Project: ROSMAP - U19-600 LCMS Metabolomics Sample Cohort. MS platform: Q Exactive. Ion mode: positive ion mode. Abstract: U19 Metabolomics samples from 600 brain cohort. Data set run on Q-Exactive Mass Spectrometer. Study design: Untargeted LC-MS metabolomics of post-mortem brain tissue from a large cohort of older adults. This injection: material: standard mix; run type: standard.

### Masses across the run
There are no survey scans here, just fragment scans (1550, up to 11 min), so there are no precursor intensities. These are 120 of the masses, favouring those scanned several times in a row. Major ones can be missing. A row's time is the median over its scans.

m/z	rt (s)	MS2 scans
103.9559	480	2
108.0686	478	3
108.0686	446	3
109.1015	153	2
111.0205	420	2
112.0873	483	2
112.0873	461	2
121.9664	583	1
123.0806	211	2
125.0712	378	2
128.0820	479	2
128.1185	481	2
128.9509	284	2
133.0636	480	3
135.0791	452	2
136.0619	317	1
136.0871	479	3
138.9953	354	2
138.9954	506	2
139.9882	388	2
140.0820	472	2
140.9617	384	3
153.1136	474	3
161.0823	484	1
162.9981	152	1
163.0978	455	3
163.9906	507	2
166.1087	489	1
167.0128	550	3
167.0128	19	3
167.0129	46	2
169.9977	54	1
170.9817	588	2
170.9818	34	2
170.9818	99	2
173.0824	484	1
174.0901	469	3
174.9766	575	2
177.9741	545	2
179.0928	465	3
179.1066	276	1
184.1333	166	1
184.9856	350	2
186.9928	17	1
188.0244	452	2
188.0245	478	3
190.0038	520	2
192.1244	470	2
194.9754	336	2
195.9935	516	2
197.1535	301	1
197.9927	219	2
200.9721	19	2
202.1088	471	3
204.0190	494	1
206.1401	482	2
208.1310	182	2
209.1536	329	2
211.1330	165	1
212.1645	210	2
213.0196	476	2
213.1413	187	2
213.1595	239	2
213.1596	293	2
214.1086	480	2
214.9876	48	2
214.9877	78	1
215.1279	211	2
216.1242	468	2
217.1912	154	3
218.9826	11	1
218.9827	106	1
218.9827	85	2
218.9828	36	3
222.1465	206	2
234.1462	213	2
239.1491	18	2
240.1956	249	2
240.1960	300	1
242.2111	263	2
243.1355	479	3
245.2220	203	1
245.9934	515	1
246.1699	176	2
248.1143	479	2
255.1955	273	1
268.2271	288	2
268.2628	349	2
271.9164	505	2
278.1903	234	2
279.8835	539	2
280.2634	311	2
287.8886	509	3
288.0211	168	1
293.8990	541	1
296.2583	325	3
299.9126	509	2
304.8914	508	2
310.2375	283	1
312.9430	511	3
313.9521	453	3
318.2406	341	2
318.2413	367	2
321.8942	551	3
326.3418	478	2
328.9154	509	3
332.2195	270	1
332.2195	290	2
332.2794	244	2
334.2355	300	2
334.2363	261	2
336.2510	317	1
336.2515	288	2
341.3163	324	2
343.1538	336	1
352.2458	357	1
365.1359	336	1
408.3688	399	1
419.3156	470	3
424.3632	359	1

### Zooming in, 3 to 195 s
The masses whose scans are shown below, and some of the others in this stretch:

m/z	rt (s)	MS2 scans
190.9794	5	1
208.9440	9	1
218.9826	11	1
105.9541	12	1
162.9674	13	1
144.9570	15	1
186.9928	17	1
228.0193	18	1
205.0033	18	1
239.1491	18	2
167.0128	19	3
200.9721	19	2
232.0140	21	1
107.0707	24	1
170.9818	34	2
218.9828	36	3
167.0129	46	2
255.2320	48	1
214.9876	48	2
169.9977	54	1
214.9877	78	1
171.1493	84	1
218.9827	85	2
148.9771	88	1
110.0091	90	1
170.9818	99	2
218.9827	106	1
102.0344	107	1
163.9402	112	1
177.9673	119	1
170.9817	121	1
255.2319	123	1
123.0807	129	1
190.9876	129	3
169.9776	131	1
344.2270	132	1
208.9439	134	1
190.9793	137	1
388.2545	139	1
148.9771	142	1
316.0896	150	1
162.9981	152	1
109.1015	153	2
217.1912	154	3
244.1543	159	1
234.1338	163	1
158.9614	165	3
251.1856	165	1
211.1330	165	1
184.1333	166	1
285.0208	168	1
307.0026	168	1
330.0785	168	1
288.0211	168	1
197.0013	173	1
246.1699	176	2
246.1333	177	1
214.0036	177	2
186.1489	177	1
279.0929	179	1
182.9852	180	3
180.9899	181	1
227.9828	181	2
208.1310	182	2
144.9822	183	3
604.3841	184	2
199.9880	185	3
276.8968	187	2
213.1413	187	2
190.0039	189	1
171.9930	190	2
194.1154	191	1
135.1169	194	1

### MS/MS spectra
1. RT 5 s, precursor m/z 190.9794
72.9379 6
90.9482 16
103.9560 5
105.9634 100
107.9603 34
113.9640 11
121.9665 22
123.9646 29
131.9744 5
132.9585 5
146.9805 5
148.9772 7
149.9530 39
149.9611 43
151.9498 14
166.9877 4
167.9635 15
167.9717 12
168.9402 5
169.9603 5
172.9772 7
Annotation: Reads as inorganic or metal-containing ion.

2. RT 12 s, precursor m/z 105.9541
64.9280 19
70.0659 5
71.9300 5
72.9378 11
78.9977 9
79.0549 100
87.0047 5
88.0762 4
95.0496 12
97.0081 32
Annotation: Unassigned.

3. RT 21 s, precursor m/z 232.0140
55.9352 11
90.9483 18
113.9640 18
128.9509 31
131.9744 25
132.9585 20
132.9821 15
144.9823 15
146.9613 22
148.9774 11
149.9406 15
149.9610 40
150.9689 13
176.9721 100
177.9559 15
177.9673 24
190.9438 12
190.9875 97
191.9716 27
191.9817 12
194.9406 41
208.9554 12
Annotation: No annotation.

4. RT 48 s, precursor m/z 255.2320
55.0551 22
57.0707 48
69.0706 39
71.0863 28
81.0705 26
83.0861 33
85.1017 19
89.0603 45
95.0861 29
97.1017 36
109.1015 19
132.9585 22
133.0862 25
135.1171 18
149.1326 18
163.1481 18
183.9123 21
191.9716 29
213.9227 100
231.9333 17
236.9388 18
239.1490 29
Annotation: The ion is C16H31O2+.
Peak assignments: m/z 135.1171 C10H15+; m/z 109.1015 C8H13+; m/z 97.1017 C7H13+; m/z 95.0861 C7H11+; m/z 85.1017 C6H13+; m/z 83.0861 C6H11+; m/z 81.0705 C6H9+; m/z 71.0863 C5H11+; m/z 69.0706 C5H9+; m/z 57.0707 C4H9+; m/z 55.0551 C4H7+

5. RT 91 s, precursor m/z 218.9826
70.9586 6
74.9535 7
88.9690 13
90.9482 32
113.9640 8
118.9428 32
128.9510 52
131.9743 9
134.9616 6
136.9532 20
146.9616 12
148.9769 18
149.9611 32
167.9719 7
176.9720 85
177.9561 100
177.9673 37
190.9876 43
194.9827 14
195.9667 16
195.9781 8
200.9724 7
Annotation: Reads as inorganic or metal-containing ion.

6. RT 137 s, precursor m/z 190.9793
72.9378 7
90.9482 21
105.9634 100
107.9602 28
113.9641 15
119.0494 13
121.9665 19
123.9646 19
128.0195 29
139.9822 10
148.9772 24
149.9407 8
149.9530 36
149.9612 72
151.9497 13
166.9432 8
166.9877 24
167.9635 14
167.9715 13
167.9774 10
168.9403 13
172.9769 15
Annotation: Reads as inorganic or metal-containing ion.

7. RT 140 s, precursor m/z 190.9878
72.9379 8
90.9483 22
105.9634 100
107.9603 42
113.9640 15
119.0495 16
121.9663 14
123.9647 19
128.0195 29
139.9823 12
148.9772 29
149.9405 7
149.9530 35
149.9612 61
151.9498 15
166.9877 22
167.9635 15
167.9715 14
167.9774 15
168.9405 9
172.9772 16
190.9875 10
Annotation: Reads as inorganic or metal-containing ion.

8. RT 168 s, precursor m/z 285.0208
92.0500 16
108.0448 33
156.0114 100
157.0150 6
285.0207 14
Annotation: The ion is C10H10ClN4O2S+. Likely class: Benzene and substituted derivatives.
Peak assignments: m/z 285.0207 precursor; m/z 156.0114 C6H6NO2S+; m/z 108.0448 C6H6NO+; m/z 92.0500 C6H6N+

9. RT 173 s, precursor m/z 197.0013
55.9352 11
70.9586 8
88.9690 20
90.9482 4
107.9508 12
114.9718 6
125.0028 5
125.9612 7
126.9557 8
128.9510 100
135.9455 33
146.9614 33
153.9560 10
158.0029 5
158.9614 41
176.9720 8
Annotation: Reads as inorganic or metal-containing ion.

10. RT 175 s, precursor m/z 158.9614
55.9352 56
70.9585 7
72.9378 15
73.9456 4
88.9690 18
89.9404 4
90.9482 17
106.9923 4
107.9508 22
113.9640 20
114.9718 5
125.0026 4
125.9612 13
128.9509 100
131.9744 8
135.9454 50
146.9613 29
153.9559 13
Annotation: Reads as salt cluster ion.

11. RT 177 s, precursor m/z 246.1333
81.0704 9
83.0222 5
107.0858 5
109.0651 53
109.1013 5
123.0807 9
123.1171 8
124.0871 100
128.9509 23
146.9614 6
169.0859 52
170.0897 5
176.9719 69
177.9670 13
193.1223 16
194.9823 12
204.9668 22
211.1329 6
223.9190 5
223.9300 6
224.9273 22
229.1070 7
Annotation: Likely formula C11H16O5 ([M+NH4]+, ion C11H20NO5+).

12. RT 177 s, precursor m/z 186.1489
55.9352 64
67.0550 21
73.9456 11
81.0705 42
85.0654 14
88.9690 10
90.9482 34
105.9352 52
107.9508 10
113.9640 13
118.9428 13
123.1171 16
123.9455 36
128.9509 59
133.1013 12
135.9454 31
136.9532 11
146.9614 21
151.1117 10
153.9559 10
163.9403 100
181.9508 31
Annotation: The ion is C10H20NO2+. This scan alone may not settle the call. Some main peaks are unassigned, so the spectrum may be mixed.

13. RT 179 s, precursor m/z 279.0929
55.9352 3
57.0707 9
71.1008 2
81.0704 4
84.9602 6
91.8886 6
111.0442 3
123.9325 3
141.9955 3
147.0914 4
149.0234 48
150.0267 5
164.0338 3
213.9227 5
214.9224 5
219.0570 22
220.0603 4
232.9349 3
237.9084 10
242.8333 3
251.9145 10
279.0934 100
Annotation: The ion is C18H16OP+. This scan alone may not settle the call.

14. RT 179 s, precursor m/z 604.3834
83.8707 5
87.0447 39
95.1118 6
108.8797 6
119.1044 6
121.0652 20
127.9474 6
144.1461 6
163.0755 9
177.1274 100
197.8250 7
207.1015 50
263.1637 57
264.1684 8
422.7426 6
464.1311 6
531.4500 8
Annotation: Not annotated.

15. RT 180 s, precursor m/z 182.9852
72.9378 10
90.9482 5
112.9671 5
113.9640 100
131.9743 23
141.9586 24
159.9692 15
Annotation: Reads as inorganic or metal-containing ion.

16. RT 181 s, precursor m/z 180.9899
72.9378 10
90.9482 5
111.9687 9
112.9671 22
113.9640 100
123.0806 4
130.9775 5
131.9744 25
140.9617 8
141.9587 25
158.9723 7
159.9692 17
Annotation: Reads as inorganic or metal-containing ion.

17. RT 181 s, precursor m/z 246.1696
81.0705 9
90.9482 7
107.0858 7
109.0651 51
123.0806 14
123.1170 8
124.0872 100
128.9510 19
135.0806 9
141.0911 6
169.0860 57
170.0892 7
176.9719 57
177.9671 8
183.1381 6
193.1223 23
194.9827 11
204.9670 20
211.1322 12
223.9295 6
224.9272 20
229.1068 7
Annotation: Likely formula C12H20O4 ([M+NH4]+, ion C12H24NO4+).

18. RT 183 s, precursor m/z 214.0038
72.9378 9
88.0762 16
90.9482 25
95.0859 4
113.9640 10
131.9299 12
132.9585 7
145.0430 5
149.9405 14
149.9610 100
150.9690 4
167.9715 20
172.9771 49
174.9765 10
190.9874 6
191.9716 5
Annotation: Reads as inorganic or metal-containing ion.

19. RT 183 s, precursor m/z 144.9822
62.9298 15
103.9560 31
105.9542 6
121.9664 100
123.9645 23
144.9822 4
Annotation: Reads as inorganic or metal-containing ion.

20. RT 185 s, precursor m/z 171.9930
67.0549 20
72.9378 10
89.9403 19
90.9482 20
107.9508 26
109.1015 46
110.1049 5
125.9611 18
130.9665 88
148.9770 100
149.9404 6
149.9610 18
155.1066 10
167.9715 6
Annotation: Reads as inorganic or metal-containing ion.

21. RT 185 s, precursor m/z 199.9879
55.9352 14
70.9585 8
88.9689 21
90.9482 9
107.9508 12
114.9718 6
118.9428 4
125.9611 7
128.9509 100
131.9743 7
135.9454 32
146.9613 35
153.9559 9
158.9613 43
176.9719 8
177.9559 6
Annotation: Reads as inorganic or metal-containing ion.

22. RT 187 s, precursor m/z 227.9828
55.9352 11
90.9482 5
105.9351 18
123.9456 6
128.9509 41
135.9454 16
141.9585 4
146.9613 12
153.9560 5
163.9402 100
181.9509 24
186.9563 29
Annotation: Reads as inorganic or metal-containing ion.

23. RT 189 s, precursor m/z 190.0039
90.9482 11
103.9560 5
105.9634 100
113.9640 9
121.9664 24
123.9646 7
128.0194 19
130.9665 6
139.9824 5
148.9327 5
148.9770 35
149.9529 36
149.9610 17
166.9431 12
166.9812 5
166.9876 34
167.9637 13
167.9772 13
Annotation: Reads as inorganic or metal-containing ion.

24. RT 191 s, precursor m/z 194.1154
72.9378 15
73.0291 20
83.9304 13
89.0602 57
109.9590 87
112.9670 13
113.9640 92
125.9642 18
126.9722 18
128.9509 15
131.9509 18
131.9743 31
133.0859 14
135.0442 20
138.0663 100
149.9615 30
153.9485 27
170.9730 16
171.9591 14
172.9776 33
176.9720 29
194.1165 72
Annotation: Reads as inorganic or metal-containing ion. This scan alone may not settle the call.

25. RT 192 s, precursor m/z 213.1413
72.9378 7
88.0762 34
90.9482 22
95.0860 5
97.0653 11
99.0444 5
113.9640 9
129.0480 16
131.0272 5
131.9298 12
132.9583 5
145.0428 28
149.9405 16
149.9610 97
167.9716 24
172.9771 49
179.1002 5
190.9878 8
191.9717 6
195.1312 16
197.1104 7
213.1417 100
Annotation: Neutral losses: H2O to 195.1312.

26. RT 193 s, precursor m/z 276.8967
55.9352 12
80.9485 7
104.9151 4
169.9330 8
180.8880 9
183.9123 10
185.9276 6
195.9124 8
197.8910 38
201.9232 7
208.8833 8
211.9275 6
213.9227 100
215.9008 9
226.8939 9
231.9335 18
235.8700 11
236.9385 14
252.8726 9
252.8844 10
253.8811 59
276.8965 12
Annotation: Reads as inorganic or metal-containing ion.

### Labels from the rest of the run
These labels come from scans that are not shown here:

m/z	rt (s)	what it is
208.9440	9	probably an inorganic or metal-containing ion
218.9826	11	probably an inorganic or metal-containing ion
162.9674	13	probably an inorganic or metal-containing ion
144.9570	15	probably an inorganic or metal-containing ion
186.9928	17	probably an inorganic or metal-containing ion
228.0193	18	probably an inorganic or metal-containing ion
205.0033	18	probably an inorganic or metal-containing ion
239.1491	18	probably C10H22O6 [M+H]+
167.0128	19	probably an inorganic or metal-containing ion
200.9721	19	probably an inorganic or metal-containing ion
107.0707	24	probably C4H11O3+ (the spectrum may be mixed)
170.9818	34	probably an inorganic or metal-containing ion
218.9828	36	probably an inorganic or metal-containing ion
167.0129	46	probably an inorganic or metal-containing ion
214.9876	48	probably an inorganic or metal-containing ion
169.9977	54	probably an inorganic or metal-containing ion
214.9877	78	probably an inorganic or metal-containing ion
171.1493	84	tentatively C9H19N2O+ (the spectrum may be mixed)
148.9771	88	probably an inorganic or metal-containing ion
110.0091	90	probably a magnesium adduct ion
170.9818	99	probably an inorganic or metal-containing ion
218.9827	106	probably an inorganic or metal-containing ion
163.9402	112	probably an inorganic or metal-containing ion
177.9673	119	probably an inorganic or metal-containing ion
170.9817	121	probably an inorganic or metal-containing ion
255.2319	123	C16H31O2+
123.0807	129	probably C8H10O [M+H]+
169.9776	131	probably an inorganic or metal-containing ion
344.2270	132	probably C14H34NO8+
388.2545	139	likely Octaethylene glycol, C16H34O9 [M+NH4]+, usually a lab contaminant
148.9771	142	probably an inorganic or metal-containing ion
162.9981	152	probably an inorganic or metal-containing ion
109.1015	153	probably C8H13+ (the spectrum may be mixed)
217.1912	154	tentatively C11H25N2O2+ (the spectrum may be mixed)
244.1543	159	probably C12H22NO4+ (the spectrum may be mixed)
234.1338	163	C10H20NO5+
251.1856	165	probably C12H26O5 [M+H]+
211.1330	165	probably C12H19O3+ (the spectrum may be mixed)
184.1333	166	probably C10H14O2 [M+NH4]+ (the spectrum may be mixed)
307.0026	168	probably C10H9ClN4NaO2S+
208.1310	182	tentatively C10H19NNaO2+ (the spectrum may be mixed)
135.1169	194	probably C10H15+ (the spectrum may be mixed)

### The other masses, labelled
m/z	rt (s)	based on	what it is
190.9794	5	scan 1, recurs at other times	probably an inorganic or metal-containing ion (perhaps background, or a peak's tail)
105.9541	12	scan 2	no label
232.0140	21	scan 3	no label
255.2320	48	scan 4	C16H31O2+
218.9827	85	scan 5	probably an inorganic or metal-containing ion
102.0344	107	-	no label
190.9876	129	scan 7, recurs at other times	probably an inorganic or metal-containing ion (perhaps background, or a peak's tail)
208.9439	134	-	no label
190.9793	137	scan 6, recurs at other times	probably an inorganic or metal-containing ion (perhaps background, or a peak's tail)
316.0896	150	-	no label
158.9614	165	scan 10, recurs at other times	probably a salt cluster ion (perhaps background, or a peak's tail)
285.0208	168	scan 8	C10H10ClN4O2S+
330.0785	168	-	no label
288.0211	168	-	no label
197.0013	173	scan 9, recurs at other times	probably an inorganic or metal-containing ion (perhaps background, or a peak's tail)
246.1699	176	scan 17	probably C12H20O4 [M+NH4]+
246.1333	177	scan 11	probably C11H16O5 [M+NH4]+
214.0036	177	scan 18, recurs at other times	probably an inorganic or metal-containing ion (perhaps background, or a peak's tail)
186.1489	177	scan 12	probably C10H20NO2+ (the spectrum may be mixed)
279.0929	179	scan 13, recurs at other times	probably C18H16OP+ (perhaps background, or a peak's tail)
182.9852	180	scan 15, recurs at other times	probably an inorganic or metal-containing ion (perhaps background, or a peak's tail)
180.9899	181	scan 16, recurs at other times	probably an inorganic or metal-containing ion (perhaps background, or a peak's tail)
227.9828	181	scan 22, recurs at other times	probably an inorganic or metal-containing ion (perhaps background, or a peak's tail)
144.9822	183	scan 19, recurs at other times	probably an inorganic or metal-containing ion (perhaps background, or a peak's tail)
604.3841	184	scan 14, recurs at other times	no label (perhaps background, or a peak's tail)
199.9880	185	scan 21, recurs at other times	probably an inorganic or metal-containing ion (perhaps background, or a peak's tail)
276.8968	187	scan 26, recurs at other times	probably an inorganic or metal-containing ion (perhaps background, or a peak's tail)
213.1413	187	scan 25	no label
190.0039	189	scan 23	probably an inorganic or metal-containing ion
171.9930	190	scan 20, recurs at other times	probably an inorganic or metal-containing ion (perhaps background, or a peak's tail)
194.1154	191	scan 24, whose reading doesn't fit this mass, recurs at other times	no label (perhaps background, or a peak's tail)